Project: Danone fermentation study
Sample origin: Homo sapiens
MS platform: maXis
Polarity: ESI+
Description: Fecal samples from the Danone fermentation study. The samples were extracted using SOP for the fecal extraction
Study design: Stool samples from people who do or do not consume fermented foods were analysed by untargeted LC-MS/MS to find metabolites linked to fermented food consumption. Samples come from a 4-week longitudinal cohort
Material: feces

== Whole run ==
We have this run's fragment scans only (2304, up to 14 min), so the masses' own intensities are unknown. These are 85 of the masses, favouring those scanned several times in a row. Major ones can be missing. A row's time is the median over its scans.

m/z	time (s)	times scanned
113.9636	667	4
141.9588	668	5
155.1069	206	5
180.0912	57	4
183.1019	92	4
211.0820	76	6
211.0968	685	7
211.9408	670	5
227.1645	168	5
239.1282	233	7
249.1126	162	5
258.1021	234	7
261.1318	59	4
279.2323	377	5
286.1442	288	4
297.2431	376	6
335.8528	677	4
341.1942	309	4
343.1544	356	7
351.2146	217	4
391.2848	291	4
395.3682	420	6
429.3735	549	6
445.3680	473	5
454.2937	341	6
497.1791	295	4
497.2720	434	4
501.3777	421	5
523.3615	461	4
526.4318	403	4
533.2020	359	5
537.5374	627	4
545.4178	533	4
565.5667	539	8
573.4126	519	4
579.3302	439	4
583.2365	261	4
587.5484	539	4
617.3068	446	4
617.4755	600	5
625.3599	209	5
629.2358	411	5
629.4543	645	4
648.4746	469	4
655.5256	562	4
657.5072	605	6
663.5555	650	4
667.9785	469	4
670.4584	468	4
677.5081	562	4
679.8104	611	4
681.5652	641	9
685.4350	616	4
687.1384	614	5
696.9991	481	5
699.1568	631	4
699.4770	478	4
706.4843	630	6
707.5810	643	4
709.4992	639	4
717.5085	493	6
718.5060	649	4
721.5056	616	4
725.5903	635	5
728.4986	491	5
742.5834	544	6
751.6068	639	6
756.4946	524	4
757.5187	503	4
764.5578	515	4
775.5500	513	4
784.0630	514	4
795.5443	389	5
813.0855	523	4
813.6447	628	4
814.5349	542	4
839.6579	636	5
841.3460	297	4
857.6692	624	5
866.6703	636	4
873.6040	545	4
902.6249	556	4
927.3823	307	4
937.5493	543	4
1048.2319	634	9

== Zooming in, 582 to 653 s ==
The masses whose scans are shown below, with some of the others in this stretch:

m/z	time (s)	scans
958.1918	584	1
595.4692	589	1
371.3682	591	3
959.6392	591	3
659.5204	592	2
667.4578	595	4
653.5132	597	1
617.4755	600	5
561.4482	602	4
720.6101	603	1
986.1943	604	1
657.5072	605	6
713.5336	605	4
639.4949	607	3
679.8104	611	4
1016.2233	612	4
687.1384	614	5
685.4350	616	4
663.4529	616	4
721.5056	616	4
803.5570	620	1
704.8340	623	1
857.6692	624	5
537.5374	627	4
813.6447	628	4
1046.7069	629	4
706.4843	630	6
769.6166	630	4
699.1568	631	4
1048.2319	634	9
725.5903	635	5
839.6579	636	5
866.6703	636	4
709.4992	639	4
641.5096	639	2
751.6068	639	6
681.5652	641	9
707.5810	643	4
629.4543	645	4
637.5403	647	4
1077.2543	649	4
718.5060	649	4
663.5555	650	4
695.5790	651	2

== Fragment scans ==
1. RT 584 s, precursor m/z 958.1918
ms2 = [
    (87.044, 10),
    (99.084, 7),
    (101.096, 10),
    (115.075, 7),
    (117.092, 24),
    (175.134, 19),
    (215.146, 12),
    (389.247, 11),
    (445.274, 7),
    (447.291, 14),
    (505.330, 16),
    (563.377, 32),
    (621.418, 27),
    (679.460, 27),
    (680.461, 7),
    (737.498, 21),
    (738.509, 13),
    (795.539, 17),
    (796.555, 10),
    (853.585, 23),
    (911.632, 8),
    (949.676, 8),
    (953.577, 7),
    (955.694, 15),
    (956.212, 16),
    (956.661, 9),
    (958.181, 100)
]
Small ions: 117.092 C6H13O2+, 87.044 C4H7O2+. No confident formula. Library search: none.

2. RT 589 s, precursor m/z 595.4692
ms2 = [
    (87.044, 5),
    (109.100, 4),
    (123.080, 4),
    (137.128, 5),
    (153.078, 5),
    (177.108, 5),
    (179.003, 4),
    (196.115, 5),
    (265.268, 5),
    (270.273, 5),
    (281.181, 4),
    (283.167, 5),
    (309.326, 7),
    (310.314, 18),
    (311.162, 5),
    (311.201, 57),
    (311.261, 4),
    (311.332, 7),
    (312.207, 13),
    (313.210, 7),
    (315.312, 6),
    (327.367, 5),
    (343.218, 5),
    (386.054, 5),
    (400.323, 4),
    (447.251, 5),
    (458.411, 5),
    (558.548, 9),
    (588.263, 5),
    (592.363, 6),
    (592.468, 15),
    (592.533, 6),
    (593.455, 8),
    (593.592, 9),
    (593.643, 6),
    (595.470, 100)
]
Best ion formula, uncertain: C39H63O4+. A better scan would help confirm this.

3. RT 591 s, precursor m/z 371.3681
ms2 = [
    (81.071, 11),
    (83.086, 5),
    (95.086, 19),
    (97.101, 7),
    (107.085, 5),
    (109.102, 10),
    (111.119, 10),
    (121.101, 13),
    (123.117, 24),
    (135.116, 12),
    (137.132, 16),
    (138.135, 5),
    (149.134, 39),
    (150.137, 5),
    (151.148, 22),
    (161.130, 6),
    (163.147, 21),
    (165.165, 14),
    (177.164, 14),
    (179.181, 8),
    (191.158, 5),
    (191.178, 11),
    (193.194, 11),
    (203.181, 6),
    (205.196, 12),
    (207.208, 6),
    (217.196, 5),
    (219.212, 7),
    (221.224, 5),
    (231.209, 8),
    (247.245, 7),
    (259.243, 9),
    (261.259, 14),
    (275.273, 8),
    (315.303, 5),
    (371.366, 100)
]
Candidate ion formulas, none certain: C27H47+, score 0.55. Under C27H47+: assigned product ions: 275.273 C20H35+, 261.259 C19H33+, 259.243 C19H31+, 219.212 C16H27+, 217.196 C16H25+, 205.196 C15H25+, 179.181 C13H23+, 177.164 C13H21+, 151.148 C11H19+, 149.134 C11H17+, 137.132 C10H17+, 135.116 C10H15+, 123.117 C9H15+, 121.101 C9H13+, 109.102 C8H13+, 97.101 C7H13+, 95.086 C7H11+, 83.086 C6H11+, 81.071 C6H9+. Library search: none.

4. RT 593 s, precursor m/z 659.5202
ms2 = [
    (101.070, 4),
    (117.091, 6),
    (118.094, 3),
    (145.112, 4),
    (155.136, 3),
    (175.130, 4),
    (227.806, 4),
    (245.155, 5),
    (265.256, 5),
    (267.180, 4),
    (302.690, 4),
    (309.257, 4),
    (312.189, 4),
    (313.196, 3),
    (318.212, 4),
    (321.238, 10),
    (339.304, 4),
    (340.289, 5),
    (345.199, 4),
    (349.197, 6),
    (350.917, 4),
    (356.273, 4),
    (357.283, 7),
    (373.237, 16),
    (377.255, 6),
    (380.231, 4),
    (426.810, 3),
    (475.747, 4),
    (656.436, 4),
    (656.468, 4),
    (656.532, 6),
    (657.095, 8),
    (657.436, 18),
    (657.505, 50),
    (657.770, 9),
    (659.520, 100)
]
Small ions: 117.091 C6H13O2+, 101.070 C4H9N2O+. No confident formula. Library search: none.

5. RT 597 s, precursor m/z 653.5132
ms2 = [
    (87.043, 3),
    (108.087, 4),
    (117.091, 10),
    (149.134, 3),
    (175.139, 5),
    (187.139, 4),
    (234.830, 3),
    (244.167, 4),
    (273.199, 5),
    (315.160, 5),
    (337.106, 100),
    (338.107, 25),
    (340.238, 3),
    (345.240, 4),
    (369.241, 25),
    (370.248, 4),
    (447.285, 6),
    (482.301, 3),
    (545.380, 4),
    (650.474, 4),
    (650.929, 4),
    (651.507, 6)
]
Candidate ion formulas, none certain: C34H73N2O7S+, score 0.16. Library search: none.

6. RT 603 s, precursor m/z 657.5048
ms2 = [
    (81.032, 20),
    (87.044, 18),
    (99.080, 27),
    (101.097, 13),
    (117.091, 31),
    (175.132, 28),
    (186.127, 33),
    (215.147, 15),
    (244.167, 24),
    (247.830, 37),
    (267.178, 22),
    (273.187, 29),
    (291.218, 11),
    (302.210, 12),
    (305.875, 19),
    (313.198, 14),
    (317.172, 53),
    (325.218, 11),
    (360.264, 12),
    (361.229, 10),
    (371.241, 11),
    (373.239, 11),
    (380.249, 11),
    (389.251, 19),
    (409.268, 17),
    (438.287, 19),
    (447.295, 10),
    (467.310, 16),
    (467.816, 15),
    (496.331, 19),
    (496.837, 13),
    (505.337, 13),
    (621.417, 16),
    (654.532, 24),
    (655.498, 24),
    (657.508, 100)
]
Small ions: 101.097 C6H13O+, 87.044 C4H7O2+. No confident formula. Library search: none.

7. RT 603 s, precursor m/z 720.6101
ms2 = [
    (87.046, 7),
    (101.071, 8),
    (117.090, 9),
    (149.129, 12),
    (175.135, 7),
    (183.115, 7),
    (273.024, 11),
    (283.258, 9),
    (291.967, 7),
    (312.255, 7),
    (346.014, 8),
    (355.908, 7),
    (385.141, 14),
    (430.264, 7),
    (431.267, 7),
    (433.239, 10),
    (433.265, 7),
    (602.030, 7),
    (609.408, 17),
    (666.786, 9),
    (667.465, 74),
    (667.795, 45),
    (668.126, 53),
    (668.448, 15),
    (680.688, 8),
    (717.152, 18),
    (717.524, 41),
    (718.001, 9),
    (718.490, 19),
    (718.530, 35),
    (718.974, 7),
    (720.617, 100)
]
Small ions: 149.129 C6H17N2O2+, 101.071 C4H9N2O+. No confident formula. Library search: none.

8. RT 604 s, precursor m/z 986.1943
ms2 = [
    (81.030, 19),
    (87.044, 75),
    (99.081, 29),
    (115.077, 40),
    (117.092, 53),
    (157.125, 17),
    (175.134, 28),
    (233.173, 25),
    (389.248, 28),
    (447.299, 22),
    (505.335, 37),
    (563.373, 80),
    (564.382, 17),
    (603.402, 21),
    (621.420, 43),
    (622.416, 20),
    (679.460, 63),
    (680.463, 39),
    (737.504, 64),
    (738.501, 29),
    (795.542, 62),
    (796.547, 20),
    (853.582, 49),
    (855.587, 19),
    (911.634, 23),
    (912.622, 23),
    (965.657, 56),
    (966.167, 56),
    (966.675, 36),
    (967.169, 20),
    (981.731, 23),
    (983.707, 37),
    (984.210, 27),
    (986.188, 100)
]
Small ions: 117.092 C6H13O2+, 87.044 C4H7O2+. No confident formula. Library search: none.

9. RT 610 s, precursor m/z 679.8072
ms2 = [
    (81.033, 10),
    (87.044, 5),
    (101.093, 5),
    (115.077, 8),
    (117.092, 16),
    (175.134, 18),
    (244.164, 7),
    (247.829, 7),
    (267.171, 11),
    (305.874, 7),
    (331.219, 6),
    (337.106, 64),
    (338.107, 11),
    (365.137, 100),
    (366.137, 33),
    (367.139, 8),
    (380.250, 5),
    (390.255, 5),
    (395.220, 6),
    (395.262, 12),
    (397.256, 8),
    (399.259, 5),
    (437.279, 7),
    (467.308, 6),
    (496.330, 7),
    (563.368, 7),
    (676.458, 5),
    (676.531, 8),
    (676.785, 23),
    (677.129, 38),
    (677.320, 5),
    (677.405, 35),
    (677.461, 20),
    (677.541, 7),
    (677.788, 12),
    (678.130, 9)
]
Small ions: 117.092 C6H13O2+, 87.044 C4H7O2+. No confident formula. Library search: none.

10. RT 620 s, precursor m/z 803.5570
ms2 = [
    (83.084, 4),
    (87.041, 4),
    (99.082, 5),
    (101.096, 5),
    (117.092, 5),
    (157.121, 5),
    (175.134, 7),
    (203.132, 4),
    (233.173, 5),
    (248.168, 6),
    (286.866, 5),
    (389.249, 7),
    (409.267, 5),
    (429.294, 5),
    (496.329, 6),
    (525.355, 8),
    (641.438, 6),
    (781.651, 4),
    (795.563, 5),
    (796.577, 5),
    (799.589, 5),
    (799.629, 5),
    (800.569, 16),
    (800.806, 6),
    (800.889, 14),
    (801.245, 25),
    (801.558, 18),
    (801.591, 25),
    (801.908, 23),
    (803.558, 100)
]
Small ions: 117.092 C6H13O2+, 99.082 C6H11O+. No confident formula. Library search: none.

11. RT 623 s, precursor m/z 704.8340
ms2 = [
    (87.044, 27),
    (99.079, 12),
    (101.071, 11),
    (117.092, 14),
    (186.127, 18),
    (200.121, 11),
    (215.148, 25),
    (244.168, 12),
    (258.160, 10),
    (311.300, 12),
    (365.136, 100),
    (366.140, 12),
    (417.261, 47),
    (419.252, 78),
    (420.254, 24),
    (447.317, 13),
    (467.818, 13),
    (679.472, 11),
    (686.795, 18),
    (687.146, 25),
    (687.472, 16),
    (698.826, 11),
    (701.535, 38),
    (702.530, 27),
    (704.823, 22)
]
Small ions: 117.092 C6H13O2+, 101.071 C4H9N2O+, 87.044 C4H7O2+. No confident formula. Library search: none.

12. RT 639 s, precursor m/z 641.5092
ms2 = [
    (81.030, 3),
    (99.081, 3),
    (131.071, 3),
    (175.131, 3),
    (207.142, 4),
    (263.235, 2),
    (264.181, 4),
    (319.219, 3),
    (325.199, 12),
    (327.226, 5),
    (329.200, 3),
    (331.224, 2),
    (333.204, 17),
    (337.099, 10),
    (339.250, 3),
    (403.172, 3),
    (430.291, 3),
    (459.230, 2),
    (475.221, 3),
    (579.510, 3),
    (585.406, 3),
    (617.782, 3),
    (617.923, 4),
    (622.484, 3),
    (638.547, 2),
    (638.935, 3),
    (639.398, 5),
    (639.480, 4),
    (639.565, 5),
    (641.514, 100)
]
Small ions: 131.071 C6H11O3+, 99.081 C6H11O+. No confident formula. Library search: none.

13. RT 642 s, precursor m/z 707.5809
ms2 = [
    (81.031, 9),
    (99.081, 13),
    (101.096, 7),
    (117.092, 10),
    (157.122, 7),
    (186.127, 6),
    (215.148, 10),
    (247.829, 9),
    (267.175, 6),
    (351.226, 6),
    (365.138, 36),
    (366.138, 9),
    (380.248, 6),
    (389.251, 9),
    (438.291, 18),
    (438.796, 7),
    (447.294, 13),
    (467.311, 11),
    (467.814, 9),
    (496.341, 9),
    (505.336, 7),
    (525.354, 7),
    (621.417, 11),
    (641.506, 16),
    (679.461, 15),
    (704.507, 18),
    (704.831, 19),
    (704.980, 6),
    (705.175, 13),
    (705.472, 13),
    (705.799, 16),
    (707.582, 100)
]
Small ions: 117.092 C6H13O2+, 99.081 C6H11O+. No confident formula. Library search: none.

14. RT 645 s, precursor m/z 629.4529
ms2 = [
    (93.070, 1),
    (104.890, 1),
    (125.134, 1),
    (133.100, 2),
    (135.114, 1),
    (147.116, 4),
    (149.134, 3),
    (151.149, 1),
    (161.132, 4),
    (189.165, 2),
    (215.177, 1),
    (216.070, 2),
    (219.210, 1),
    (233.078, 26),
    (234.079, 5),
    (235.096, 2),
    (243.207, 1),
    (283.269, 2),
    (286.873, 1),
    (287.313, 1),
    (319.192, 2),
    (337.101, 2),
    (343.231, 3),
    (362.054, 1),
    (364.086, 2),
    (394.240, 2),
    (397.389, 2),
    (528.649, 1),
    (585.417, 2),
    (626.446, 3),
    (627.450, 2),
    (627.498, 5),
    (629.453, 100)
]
Best ion formula, uncertain: C37H61N2O6+.
Fragment ions: 93.070 C7H9+; 125.134 C9H17+; 135.114 C5H15N2O2+; 147.116 C11H15+; 151.149 C11H19+; 161.132 C12H17+; 189.165 C14H21+; 215.177 C11H23N2O2+; 219.210 C16H27+; 233.078 C8H13N2O6+; 235.096 C13H15O4+; 243.207 C13H27N2O2+; 319.192 C19H27O4+; 343.231 C25H29N+•; 585.417 C36H57O6+ (CH4N2 lost); 629.453 C37H61N2O6+ precursor

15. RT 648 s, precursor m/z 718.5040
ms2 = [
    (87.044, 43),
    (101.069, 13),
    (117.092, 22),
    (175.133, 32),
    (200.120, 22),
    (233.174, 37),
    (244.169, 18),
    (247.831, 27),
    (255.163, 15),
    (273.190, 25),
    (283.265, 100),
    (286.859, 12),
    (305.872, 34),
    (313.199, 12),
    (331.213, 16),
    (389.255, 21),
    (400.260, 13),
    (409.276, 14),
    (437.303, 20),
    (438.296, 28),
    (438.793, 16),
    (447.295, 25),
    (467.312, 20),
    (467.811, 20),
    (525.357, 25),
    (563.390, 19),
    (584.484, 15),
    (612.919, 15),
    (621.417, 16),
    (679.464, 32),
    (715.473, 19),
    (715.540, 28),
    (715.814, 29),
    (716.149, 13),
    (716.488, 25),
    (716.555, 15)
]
Small ions: 117.092 C6H13O2+, 87.044 C4H7O2+. No confident formula. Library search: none.

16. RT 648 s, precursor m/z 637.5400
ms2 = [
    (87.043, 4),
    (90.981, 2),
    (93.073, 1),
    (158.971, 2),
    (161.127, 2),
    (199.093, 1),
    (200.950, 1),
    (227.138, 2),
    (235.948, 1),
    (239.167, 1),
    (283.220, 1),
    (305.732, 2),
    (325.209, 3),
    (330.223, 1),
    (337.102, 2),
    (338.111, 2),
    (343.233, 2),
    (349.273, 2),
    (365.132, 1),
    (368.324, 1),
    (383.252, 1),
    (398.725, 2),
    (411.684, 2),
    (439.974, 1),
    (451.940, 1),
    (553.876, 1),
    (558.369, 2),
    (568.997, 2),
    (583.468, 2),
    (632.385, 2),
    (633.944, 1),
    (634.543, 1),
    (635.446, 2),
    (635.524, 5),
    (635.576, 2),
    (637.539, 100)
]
Reads as inorganic or metal-containing ion. A better scan would help confirm this.

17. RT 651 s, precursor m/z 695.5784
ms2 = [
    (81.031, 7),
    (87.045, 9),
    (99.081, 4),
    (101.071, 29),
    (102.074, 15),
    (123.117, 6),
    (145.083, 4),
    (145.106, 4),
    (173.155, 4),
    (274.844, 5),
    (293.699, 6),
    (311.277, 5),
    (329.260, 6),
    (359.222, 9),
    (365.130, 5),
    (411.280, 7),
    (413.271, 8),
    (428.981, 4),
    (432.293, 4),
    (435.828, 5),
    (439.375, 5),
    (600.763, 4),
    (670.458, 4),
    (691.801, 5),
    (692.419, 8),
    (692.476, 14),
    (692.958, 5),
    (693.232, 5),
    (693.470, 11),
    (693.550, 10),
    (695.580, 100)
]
Small ions: 173.155 C10H21O2+, 123.117 C9H15+, 101.071 C4H9N2O+, 87.045 C4H7O2+. No confident formula. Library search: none.

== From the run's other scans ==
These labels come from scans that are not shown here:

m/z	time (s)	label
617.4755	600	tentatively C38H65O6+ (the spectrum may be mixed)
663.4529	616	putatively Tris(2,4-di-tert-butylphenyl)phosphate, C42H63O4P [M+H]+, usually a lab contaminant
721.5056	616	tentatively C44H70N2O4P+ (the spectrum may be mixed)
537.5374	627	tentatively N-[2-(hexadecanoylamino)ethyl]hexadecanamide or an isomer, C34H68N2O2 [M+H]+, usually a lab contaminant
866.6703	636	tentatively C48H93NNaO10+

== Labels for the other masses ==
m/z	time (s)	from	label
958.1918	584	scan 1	not assigned
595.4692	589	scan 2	tentatively C39H63O4+
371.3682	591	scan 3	not assigned
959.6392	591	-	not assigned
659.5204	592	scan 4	not assigned
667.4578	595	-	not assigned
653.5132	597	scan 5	not assigned
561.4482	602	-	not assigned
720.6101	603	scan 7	not assigned
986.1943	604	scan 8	not assigned
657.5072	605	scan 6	not assigned
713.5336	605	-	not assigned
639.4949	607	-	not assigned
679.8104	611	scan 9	not assigned
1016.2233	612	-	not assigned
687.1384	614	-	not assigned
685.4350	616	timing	probably [M+Na]+ of the molecule that gives 663.4529 (putatively Tris(2,4-di-tert-butylphenyl)phosphate), usually a lab contaminant
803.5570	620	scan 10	not assigned
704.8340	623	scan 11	not assigned
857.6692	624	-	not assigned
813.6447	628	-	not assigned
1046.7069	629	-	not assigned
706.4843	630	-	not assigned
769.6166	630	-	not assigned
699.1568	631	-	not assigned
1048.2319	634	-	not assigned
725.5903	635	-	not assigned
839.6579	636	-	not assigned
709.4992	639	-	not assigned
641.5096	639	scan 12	not assigned
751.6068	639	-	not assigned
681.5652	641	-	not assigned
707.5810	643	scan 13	not assigned
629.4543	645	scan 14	tentatively C37H61N2O6+
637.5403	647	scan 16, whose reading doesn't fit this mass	not assigned
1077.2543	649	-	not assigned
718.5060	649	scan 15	not assigned
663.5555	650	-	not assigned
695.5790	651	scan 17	not assigned

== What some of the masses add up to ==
- At 616 s, 2 masses probably come from one molecule, putatively Tris(2,4-di-tert-butylphenyl)phosphate (C42H63O4P), usually a lab contaminant: 663.4529 [M+H]+ and 685.4350 [M+Na]+.